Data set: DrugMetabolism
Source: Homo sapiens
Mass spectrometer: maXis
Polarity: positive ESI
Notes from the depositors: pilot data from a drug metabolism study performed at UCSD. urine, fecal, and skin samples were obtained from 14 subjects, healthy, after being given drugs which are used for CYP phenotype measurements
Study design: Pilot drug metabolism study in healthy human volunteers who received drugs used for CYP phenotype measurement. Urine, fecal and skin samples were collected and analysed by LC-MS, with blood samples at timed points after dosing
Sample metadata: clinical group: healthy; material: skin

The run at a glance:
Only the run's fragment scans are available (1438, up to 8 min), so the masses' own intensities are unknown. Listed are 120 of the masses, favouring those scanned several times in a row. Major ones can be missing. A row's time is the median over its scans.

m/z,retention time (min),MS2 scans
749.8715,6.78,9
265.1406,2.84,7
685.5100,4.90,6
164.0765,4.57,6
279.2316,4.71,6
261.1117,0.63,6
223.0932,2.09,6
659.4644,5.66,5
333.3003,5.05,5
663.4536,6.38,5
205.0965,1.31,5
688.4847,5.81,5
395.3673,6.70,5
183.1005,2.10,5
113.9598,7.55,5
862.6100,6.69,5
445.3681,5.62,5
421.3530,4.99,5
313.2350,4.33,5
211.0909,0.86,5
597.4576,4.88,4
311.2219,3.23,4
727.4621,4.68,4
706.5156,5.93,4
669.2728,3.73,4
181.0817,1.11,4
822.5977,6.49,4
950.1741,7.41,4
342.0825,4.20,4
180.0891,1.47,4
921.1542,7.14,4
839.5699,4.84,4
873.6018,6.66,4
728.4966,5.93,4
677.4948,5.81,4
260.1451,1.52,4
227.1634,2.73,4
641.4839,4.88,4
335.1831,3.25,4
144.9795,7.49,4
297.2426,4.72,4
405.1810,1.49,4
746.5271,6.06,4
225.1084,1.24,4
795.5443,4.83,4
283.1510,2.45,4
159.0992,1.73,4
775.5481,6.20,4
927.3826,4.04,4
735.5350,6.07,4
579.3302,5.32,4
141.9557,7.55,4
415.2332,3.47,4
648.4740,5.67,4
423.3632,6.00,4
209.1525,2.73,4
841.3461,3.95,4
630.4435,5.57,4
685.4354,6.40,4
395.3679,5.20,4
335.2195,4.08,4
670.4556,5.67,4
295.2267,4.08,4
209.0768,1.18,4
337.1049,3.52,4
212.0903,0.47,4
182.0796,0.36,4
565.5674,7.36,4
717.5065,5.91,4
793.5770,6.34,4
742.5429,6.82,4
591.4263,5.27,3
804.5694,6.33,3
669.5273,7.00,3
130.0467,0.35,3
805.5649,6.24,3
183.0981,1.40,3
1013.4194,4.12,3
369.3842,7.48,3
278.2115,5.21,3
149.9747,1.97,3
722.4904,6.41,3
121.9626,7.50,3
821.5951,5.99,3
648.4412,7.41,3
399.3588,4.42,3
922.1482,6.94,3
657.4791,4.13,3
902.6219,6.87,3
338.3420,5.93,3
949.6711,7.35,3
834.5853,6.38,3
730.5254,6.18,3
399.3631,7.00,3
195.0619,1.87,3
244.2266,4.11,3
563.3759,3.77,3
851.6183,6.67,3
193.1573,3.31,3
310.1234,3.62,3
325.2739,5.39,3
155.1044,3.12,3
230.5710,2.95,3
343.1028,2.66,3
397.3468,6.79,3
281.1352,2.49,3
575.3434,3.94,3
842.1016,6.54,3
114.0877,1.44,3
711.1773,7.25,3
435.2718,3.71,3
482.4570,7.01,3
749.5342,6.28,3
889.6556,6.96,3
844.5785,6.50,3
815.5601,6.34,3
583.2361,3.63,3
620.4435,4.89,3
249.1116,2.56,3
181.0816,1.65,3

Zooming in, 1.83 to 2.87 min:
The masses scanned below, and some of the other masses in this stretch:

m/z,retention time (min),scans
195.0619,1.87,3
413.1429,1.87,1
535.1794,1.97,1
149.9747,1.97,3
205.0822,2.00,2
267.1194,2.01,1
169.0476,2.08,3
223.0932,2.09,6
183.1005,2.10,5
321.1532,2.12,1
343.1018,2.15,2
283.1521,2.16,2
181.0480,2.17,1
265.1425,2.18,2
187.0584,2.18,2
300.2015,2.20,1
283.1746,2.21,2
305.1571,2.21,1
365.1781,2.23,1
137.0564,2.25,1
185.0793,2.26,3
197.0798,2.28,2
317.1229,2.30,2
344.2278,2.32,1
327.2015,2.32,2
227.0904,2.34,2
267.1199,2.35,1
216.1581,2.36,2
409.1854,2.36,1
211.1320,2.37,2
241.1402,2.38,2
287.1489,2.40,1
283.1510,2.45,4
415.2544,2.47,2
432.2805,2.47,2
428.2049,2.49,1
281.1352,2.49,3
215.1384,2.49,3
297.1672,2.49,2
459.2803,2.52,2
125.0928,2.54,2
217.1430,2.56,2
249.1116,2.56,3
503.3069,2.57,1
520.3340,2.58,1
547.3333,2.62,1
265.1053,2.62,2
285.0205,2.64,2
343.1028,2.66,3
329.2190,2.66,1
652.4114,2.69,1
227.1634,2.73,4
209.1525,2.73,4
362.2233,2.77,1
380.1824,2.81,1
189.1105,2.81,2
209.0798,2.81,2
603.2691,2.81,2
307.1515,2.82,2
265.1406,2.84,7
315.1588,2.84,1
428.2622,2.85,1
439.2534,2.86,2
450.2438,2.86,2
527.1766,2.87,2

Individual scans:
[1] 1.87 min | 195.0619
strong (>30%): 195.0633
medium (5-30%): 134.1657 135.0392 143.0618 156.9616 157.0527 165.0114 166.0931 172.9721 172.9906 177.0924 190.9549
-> Ion formula probably C8H12NaO4+. A better scan would help confirm this.

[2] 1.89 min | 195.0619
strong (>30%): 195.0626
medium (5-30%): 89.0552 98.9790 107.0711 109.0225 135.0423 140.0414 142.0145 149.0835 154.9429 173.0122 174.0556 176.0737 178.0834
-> Ion formula probably C8H12NaO4+. A better scan would help confirm this.

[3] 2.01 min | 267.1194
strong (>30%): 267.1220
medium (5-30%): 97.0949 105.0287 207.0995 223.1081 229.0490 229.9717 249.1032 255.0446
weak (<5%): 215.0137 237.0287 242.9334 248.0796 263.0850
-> Ion formula probably C12H20NaO5+. The call may need more than this one scan.

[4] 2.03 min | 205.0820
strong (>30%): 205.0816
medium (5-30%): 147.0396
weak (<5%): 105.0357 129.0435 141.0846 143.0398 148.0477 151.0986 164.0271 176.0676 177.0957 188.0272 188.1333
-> Ion formula probably C10H14NaO3+. A better scan would help confirm this.

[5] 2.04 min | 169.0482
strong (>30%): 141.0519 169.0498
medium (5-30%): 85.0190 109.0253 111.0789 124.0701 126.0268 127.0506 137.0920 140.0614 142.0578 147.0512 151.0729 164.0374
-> The ion is C8H9O4+. A better scan would help confirm this.

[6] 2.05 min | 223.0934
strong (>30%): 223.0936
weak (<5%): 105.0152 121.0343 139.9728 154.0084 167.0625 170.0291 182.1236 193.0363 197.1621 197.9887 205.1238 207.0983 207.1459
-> The ion is C10H16NaO4+. A better scan would help confirm this.

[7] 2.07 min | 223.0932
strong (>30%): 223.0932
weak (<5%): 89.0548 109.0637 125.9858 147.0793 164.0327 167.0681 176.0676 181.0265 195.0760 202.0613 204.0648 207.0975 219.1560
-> Ion formula probably C10H16NaO4+. A better scan would help confirm this.

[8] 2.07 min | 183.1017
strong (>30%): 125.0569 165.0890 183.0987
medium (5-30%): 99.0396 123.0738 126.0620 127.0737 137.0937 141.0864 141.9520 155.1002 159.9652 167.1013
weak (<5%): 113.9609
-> C10H15O3+; most likely C10H14O3 as [M+H]+. No structure assigned.

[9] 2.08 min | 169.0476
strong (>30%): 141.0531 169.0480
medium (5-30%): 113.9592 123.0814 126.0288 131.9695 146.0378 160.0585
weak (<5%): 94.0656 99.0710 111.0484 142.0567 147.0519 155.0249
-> [M+H]+ of C8H8O4; best candidate, uncertain: 2,6-Dimethoxyquinone, COC1=CC(=O)C=C(OC)C1=O. A better scan would help confirm this.
Peak assignments: m/z 141.0531 C7H9O3+ (loss of CO); m/z 169.0480 precursor
Possible structures for C8H8O4 [M+H]+ (probability): 2,6-Dimethoxyquinone, COC1=CC(=O)C=C(OC)C1=O 0.60; 2,5-Dimethoxy-1,4-benzoquinone, COC1=CC(=O)C(OC)=CC1=O 0.07; 3,5-dimethoxycyclohexa-3,5-diene-1,2-dione, COC1=CC(=O)C(=O)C(OC)=C1 0.03; 4,5-dimethoxycyclohexa-3,5-diene-1,2-dione, COC1=CC(=O)C(=O)C=C1OC 0.03; none of these 0.27

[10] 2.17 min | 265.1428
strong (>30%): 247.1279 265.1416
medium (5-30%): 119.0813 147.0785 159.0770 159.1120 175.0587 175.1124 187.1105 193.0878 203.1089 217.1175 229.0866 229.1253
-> The ion is C15H21O4+.

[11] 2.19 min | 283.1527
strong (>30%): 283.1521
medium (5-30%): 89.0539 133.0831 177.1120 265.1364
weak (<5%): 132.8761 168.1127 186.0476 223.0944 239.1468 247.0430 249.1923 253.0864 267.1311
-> Ion formula probably C15H23O5+. A better scan would help confirm this.

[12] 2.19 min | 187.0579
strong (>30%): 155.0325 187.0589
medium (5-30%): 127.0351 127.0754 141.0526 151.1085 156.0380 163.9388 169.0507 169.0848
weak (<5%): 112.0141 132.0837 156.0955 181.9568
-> The ion is C8H11O5+. A better scan would help confirm this.
Peak assignments: m/z 141.0526 C7H9O3+ (loss of CH2O2); m/z 155.0325 C7H7O4+ (loss of CH4O); m/z 187.0589 precursor

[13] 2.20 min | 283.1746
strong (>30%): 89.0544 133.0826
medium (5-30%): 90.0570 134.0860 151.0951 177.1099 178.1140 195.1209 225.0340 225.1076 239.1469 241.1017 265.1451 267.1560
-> C12H27O7+; most likely C12H26O7 as [M+H]+. No structure assigned. Much of the strong signal is not assigned to this ion.

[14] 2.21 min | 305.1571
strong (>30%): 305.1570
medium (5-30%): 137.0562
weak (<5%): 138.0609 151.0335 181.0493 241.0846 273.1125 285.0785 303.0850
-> Appears at about the same time as scan 13, and together they fit one molecule, C12H26O7, as [M+H]+ there and [M+Na]+ here. [M+Na]+ of C12H26O7; best candidate, uncertain: Hexaethylene glycol, OCCOCCOCCOCCOCCOCCO. This ion alone may not settle the call.

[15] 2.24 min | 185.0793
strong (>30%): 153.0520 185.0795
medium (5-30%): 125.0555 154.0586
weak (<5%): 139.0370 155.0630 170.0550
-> The ion is C9H13O4+.

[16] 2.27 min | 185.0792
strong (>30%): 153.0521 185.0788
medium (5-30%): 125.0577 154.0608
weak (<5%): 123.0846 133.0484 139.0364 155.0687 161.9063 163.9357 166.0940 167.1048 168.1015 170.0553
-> The ion is C9H13O4+. A better scan would help confirm this.

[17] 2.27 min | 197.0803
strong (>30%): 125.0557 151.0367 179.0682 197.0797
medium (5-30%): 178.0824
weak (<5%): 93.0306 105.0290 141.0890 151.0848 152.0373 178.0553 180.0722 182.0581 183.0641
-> C10H13O4+; most likely C10H12O4 as [M+H]+. No structure assigned. A better scan would help confirm this.
Peak assignments: m/z 151.0367 C8H7O3+ (loss of C2H6O); m/z 179.0682 C10H11O3+ (loss of H2O); m/z 183.0641 C9H11O4+ (loss of CH2); m/z 197.0797 precursor
Possible structures for C10H12O4 [M+H]+ (probability): beta-Hydroxypropiovanillone, COc1cc(C(=O)CCO)ccc1O 0.31; Ethyl vanillate, CCOC(=O)c1ccc(O)c(OC)c1 0.07; 2,4'-dihydroxy-3'-methoxypropiophenone, COc1cc(C(=O)C(C)O)ccc1O 0.03; none of these 0.59

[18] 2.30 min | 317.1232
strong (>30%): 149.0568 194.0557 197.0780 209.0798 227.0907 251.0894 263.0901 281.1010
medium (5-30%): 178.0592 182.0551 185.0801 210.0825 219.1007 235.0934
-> C14H21O8+; most likely C14H20O8 as [M+H]+. No structure assigned.
Peak assignments: m/z 185.0801 C9H13O4+; m/z 197.0780 C10H13O4+; m/z 209.0798 C11H13O4+; m/z 219.1007 C13H15O3+; m/z 227.0907 C11H15O5+ (loss of C3H6O3); m/z 235.0934 C13H15O4+; m/z 251.0894 C13H15O5+; m/z 263.0901 C14H15O5+ (loss of 3 H2O); m/z 281.1010 C14H17O6+ (loss of 2 H2O)

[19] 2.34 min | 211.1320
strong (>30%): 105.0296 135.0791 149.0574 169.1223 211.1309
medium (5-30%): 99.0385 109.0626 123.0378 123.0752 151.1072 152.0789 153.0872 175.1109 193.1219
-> C12H19O3+; most likely C12H18O3 as [M+H]+. No structure assigned. A better scan would help confirm this.
Peak assignments: m/z 109.0626 C7H9O+; m/z 135.0791 C9H11O+ (loss of C3H8O2); m/z 149.0574 C9H9O2+; m/z 169.1223 C10H17O2+ (loss of C2H2O); m/z 175.1109 C12H15O+ (loss of 2 H2O); m/z 193.1219 C12H17O2+ (loss of H2O); m/z 211.1309 precursor

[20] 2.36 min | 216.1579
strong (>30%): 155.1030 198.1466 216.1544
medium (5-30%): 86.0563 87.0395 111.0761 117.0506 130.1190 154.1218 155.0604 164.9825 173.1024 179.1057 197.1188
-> The ion is C11H22NO3+. A better scan would help confirm this.

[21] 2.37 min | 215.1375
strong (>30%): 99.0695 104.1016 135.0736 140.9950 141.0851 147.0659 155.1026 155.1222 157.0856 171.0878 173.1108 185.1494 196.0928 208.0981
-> Ion formula probably C10H19N2O3+. A better scan would help confirm this.

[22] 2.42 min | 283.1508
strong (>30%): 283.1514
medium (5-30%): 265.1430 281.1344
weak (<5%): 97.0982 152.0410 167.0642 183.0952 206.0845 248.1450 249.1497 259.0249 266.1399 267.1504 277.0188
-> Ion formula probably C15H23O5+. A better scan would help confirm this.

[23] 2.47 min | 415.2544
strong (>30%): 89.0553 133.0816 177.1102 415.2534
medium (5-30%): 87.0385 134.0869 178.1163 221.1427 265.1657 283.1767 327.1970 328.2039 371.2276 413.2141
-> The ion is C18H39O10+. A better scan would help confirm this. Much of the strong signal is not assigned to this ion.

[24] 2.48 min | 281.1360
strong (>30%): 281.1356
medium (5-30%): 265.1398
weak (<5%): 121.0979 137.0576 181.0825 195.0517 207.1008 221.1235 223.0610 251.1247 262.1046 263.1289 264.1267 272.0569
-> Ion formula probably C15H21O5+. A better scan would help confirm this.

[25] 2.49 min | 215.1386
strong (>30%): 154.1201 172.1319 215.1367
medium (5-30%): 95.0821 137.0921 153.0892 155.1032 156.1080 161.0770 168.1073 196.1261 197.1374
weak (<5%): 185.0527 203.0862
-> Ion formula probably C10H19N2O3+.

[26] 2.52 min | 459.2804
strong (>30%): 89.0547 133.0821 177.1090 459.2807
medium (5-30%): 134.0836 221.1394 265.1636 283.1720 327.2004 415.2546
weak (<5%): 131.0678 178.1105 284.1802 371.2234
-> The ion is C20H43O11+. A better scan would help confirm this. Much of the strong signal is not assigned to this ion.

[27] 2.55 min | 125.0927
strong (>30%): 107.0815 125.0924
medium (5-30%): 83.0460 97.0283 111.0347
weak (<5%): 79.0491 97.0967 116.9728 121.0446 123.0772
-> Ion formula probably C6H14NaO+. A better scan would help confirm this.
Peak assignments: m/z 83.0460 C3H8NaO+ (loss of C3H6); m/z 125.0924 precursor
Possible structures for C6H14O [M+Na]+ (probability): Ethyl tert-butyl ether, CCOC(C)(C)C 0.10; 2-Hexanol, CCCCC(C)O 0.04; 2-Ethyl-1-butanol, CCC(CC)CO 0.04; 3-Methyl-2-pentanol, CCC(C)C(C)O 0.04; Pinacolyl alcohol, CC(O)C(C)(C)C 0.04; none of these 0.74

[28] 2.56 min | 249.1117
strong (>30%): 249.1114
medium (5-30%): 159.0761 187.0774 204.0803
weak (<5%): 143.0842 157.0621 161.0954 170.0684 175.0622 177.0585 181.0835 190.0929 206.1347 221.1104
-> Ion formula probably C14H17O4+.

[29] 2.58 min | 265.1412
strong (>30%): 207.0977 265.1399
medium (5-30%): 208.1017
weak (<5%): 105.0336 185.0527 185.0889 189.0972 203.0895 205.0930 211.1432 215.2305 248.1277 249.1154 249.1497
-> Ion formula probably C13H22NaO4+.
Peak assignments: m/z 207.0977 C10H16NaO3+ (loss of C3H6O); m/z 265.1399 precursor

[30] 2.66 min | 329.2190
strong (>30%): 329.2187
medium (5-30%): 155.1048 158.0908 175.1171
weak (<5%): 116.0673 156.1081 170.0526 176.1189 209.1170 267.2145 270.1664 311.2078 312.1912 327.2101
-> C15H29N4O4+; most likely C15H28N4O4 as [M+H]+. No structure assigned. Class: Carboxylic acids and derivatives.
Peak assignments: m/z 158.0908 C6H12N3O2+; m/z 175.1171 C6H15N4O2+; m/z 209.1170 C12H17O3+; m/z 267.2145 C14H27N4O+ (loss of CH2O3); m/z 270.1664 C14H24NO4+ (loss of CH5N3); m/z 311.2078 C15H27N4O3+ (loss of H2O); m/z 312.1912 C15H26N3O4+ (loss of NH3); m/z 329.2187 precursor

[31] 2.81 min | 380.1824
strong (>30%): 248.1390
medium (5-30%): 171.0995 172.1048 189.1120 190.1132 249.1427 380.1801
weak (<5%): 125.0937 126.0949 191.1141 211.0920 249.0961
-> [M+H]+ of C18H25N3O6; best candidate, uncertain: CCCCCC(=O)Cc1cnc2ccn(C3OC(CO)C(O)C3O)c(=O)n12.
Peak assignments: m/z 189.1120 C9H17O4+; m/z 248.1390 C13H18N3O2+; m/z 380.1801 precursor
Possible structures for C18H25N3O6 [M+H]+ (probability): CCCCCC(=O)Cc1cnc2ccn(C3OC(CO)C(O)C3O)c(=O)n12 0.59; none of these 0.41

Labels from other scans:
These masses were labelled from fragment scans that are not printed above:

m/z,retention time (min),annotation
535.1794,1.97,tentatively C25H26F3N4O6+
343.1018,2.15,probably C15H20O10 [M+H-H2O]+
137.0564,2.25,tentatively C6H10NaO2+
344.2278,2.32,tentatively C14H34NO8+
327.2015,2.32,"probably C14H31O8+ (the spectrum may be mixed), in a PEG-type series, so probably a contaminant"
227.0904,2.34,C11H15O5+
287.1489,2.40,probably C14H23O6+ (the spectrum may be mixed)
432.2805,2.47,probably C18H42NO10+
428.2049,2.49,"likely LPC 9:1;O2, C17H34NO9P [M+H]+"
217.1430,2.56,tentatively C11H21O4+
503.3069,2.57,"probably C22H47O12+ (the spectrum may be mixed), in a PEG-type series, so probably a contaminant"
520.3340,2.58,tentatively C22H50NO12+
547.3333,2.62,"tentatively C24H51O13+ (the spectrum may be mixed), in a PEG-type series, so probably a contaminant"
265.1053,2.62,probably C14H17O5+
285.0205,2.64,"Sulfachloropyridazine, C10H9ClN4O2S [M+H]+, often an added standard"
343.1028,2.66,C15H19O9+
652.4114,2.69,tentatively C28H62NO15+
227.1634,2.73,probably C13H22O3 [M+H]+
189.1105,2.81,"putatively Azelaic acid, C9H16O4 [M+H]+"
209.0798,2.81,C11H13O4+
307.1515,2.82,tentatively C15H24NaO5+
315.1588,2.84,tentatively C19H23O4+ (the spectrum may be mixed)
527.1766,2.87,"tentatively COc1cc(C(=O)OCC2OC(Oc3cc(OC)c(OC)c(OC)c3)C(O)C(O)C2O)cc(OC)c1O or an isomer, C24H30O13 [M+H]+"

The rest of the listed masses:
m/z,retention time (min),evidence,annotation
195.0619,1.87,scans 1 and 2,tentatively C8H12NaO4+
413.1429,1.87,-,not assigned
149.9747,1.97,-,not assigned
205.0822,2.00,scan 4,tentatively C10H14NaO3+
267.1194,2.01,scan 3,tentatively C12H20NaO5+
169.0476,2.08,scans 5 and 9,"tentatively 2,6-Dimethoxyquinone, C8H8O4 [M+H]+"
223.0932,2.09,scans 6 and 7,probably C10H16NaO4+
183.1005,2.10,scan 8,probably C10H14O3 [M+H]+
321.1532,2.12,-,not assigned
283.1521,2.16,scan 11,tentatively C15H23O5+
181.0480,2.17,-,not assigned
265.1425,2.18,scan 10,probably C15H21O4+
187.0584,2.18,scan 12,probably C8H11O5+
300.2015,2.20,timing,"probably [M+NH4]+ of the molecule that gives 305.1571 (tentatively Hexaethylene glycol), usually a lab contaminant"
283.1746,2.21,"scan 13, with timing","probably [M+H]+ of the molecule that gives 305.1571 (tentatively Hexaethylene glycol), usually a lab contaminant"
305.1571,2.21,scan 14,"tentatively Hexaethylene glycol, C12H26O7 [M+Na]+, usually a lab contaminant"
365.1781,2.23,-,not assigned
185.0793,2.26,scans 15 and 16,probably C9H13O4+
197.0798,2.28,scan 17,probably C10H12O4 [M+H]+
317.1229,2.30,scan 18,probably C14H20O8 [M+H]+
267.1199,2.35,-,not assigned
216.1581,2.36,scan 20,probably C11H22NO3+
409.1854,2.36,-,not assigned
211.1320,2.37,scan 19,probably C12H18O3 [M+H]+
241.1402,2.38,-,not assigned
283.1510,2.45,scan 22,tentatively C15H23O5+
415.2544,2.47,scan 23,"probably C18H39O10+ (the spectrum may be mixed), in a PEG-type series, so probably a contaminant"
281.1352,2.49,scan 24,tentatively C15H21O5+
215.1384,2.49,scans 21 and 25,tentatively C10H19N2O3+
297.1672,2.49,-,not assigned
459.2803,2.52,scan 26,"probably C20H43O11+ (the spectrum may be mixed), in a PEG-type series, so probably a contaminant"
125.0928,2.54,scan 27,tentatively C6H14NaO+
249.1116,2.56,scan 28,tentatively C14H17O4+
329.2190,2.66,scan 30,probably C15H28N4O4 [M+H]+
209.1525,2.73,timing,probably [M+H-H2O]+ of the molecule that gives 227.1634 (C13H22O3)
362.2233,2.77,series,"probably a PEG-type polymer or detergent, in a series 44.026 Da apart in neutral mass"
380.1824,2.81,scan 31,"tentatively CCCCCC(=O)Cc1cnc2ccn(C3OC(CO)C(O)C3O)c(=O)n12, C18H25N3O6 [M+H]+"
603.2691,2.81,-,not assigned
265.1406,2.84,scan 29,tentatively C13H22NaO4+
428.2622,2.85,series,"probably a PEG-type polymer or detergent, in a series 44.026 Da apart in neutral mass"
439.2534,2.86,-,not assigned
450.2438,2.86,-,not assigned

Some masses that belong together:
- At 2.21 min, 3 masses probably come from one molecule, tentatively Hexaethylene glycol (C12H26O7), usually a lab contaminant: 305.1571 [M+Na]+, 283.1746 [M+H]+ and 300.2015 [M+NH4]+.
- At 2.73 min, 2 masses probably come from one molecule, C13H22O3: 227.1634 [M+H]+ and 209.1525 [M+H-H2O]+.